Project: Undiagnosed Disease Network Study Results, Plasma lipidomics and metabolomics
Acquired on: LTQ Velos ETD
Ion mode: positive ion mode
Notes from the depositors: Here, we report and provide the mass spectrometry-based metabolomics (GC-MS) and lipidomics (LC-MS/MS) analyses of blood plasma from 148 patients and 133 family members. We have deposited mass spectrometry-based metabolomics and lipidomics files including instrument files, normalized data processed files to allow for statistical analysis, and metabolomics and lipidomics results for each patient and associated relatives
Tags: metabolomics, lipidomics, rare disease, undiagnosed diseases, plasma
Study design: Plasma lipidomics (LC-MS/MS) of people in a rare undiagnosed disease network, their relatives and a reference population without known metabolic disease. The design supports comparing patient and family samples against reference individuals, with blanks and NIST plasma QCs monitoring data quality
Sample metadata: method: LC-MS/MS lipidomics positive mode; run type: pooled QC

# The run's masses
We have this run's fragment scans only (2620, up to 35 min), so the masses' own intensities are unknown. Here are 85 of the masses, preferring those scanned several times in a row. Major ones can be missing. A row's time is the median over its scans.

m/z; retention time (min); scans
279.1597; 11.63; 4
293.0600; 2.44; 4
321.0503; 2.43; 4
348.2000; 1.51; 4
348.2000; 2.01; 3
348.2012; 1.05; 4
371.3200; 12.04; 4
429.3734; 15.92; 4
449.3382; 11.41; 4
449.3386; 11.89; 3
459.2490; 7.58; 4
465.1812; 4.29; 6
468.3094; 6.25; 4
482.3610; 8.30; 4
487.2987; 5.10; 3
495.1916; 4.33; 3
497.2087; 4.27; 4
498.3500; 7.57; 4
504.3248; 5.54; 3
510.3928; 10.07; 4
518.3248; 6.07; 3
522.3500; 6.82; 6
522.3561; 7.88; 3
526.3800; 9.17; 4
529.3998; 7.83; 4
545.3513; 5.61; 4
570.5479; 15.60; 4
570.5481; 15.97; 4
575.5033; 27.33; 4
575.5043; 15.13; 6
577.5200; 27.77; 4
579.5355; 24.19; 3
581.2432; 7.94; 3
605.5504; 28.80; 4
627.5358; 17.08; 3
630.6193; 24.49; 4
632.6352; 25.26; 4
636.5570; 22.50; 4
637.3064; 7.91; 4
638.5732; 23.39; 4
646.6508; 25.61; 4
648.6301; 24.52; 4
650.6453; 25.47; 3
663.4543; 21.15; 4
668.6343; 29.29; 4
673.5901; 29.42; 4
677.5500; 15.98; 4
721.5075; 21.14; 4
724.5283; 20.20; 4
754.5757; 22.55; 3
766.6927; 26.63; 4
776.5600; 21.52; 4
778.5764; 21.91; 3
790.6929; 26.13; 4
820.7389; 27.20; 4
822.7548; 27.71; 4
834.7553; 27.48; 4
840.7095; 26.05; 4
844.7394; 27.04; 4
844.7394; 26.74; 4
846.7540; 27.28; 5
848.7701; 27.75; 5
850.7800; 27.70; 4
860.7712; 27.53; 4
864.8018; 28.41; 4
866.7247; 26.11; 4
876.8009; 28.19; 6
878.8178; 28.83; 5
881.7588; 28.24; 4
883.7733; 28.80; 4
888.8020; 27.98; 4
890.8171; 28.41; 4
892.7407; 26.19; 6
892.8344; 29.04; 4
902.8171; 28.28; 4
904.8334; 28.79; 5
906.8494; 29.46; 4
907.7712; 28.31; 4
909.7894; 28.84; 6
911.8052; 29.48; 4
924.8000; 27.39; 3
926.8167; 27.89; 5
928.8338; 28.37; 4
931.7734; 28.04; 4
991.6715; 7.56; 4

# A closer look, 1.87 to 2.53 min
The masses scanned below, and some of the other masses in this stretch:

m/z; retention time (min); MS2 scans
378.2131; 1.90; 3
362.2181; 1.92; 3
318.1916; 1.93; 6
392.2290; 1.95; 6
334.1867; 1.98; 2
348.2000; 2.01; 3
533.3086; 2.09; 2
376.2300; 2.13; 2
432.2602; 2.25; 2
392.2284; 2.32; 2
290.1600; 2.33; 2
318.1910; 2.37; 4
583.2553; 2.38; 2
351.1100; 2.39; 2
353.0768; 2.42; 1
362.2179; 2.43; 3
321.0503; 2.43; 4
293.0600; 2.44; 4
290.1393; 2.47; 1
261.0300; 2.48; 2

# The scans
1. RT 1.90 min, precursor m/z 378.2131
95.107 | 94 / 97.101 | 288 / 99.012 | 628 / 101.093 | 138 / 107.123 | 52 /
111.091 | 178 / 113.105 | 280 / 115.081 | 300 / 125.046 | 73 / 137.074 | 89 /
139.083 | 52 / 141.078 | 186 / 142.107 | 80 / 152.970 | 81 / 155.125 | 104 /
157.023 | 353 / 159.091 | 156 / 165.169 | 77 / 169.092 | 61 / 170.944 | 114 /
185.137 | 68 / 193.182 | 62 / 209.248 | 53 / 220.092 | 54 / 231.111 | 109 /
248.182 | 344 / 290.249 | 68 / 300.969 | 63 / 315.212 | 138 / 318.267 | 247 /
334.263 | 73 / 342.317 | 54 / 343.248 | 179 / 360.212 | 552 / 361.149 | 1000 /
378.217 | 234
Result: By mass alone: 159.091 C10H11N2+, 111.091 C6H11N2+, 97.101 C7H13+. No confident formula. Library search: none.

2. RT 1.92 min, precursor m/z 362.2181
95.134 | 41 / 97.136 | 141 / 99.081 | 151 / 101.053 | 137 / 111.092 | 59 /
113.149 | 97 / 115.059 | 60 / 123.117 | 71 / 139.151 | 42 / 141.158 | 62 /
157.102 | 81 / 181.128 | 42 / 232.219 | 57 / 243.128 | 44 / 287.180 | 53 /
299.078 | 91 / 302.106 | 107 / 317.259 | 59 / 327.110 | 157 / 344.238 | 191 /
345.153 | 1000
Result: The ion is C17H32NO7+. A better scan would help confirm this. Some main peaks are unassigned, so the spectrum may be mixed.

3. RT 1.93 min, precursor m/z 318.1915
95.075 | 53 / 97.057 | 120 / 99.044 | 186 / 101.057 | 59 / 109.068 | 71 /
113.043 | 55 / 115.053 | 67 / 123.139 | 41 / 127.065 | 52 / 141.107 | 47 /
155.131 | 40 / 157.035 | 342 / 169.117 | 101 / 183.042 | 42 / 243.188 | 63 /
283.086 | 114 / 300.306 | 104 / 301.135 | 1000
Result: The ion is C15H28NO6+. A better scan would help confirm this. Some main peaks are unassigned, so the spectrum may be mixed.

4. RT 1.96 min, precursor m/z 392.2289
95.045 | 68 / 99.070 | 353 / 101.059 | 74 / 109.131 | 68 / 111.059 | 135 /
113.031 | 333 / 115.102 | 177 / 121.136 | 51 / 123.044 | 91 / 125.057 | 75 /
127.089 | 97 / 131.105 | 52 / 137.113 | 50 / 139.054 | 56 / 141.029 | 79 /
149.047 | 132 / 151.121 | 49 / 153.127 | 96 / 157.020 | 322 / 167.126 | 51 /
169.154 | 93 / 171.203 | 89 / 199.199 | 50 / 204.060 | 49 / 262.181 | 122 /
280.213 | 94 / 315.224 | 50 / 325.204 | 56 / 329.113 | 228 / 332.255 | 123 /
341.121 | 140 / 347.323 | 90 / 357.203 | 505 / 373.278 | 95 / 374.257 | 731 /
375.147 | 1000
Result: By mass alone: 141.029 C5H5N2O3+, 123.044 C7H7O2+. No confident formula. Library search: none.

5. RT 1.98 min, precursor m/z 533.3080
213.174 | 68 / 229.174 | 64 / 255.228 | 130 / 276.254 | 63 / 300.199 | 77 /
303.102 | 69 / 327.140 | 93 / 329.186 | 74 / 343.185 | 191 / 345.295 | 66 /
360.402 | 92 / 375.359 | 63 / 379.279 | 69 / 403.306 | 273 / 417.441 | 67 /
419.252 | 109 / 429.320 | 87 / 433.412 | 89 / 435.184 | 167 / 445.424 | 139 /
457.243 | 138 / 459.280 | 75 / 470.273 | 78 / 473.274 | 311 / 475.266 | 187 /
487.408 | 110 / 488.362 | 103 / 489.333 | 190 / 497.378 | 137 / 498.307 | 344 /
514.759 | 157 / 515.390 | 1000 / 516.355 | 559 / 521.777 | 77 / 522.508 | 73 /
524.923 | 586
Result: Tentative composition C28H46NaO8+. A better scan would help confirm this. Some main peaks are unassigned, so the spectrum may be mixed.

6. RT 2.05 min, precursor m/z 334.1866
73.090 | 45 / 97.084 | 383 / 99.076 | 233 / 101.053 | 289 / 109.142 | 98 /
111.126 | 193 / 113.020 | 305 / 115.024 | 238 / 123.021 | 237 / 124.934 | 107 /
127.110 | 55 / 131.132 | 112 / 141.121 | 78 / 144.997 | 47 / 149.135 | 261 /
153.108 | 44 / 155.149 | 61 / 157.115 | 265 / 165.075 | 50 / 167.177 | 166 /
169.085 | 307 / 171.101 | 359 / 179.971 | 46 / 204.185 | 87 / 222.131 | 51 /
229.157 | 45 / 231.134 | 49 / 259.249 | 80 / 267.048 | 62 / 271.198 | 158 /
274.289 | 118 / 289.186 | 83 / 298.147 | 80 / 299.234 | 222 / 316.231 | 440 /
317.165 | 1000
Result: Tentative composition C15H28NO7+. A better scan would help confirm this. Some main peaks are unassigned, so the spectrum may be mixed.

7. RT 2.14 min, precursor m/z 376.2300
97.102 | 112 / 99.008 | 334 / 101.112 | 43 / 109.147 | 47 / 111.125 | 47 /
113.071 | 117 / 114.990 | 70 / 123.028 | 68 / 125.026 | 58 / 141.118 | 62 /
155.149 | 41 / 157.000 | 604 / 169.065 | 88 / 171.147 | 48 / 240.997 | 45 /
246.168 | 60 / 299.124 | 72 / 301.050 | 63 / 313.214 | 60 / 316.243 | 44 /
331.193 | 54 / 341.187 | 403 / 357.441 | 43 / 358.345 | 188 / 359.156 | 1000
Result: By mass alone: 113.071 C5H9N2O+, 99.008 C4H3O3+, 97.102 C7H13+. No confident formula. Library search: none.

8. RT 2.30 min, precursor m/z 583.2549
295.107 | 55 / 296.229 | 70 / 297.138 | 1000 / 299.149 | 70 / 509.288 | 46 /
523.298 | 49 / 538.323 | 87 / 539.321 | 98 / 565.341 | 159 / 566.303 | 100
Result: Tentative composition C33H35N4O6+. A better scan would help confirm this. Confidence 0.83.

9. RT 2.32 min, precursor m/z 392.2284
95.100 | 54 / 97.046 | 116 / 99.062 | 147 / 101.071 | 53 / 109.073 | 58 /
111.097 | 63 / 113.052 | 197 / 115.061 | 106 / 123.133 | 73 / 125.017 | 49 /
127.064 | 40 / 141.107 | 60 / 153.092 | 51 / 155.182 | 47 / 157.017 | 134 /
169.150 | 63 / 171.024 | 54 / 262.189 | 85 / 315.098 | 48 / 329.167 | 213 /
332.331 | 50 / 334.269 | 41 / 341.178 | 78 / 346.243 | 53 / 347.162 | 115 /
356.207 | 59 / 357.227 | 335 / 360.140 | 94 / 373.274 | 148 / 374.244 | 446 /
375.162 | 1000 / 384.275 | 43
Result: Tentative composition C18H34NO8+. A better scan would help confirm this. Some main peaks are unassigned, so the spectrum may be mixed.

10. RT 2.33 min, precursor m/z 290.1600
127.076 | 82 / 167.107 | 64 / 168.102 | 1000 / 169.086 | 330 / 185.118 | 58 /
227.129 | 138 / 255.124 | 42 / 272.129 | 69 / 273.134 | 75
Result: Tentative composition C13H24NO6+. The call may need more than this one scan. Confidence 0.80.

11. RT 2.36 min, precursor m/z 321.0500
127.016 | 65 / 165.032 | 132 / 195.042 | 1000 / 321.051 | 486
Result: Tentative formulas, best first: C8H19O9P2+, score 0.86. The first would be C8H18O9P2 as [M+H]+. Under C8H19O9P2+: fragment formulas: 195.042 C6H12O5P+, 165.032 C5H10O4P+, 127.016 C2H8O4P+. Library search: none.

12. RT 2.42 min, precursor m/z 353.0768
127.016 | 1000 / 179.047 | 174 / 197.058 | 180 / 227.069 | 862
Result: Fragment formulas: 227.069 C7H16O6P+, 197.058 C6H14O5P+, 179.047 C6H12O4P+, 127.016 C2H8O4P+. C9H23O10P2+; most likely C9H22O10P2 as [M+H]+. No structure assigned. Confidence 0.83.
Chance of each structure for C9H22O10P2 [M+H]+: COP(=O)(OC)OCC(CO)(CO)COP(=O)(OC)OC (in silico): 18% | something else: 82%

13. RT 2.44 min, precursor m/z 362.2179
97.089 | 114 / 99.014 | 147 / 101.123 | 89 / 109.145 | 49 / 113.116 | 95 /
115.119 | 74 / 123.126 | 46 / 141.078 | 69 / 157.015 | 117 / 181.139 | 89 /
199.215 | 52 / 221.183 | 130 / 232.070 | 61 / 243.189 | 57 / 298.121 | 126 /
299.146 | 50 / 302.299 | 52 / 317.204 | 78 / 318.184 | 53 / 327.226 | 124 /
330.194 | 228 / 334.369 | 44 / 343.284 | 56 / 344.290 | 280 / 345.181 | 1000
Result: The ion is C17H32NO7+. A better scan would help confirm this.

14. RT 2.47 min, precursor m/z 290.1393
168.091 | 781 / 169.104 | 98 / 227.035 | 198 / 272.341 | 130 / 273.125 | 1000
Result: The ion is C16H20NO4+. A better scan would help confirm this. Some main peaks are unassigned, so the spectrum may be mixed.

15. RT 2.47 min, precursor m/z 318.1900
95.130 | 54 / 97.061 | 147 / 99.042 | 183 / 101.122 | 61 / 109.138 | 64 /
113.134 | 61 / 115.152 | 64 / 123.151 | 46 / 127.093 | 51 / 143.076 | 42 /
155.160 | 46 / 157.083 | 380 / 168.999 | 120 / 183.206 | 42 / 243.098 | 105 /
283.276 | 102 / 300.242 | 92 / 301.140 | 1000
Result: The ion is C15H28NO6+. A better scan would help confirm this. Some main peaks are unassigned, so the spectrum may be mixed.

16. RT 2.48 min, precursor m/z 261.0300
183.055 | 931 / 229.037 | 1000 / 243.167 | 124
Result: Reads as metal adduct ion. A better scan would help confirm this. Confidence 0.71.

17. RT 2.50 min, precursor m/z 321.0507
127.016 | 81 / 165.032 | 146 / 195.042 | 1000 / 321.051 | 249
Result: Tentative formulas, best first: C8H19O9P2+, score 0.70; C14H15ClNaO5+, score 0.08. The first would be C8H18O9P2 as [M+H]+. Under C8H19O9P2+: peaks explained: 195.042 C6H12O5P+, 165.032 C5H10O4P+. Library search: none.

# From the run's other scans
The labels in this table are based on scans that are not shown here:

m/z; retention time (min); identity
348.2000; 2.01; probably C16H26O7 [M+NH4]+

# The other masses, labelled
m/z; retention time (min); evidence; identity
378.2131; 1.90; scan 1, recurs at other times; unlabelled (perhaps background, or a peak's tail)
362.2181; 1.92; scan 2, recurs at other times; probably C17H32NO7+ (the spectrum may be mixed) (perhaps background, or a peak's tail)
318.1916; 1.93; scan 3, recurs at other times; probably C15H28NO6+ (the spectrum may be mixed) (perhaps background, or a peak's tail)
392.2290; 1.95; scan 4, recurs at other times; unlabelled (perhaps background, or a peak's tail)
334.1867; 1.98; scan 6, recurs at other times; tentatively C15H28NO7+ (the spectrum may be mixed) (perhaps background, or a peak's tail)
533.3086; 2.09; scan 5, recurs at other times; tentatively C28H46NaO8+ (the spectrum may be mixed) (perhaps background, or a peak's tail)
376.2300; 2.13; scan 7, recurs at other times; unlabelled (perhaps background, or a peak's tail)
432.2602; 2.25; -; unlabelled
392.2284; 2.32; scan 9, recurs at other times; tentatively C18H34NO8+ (the spectrum may be mixed) (perhaps background, or a peak's tail)
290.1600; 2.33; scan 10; tentatively C13H24NO6+
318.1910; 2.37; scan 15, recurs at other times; probably C15H28NO6+ (the spectrum may be mixed) (perhaps background, or a peak's tail)
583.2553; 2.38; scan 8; tentatively C33H35N4O6+
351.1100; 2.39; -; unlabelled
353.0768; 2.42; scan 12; probably C9H22O10P2 [M+H]+
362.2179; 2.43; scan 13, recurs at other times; probably C17H32NO7+ (perhaps background, or a peak's tail)
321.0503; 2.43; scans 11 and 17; unlabelled
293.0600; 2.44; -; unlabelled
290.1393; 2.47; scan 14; probably C16H20NO4+ (the spectrum may be mixed)
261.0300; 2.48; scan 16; probably a metal adduct ion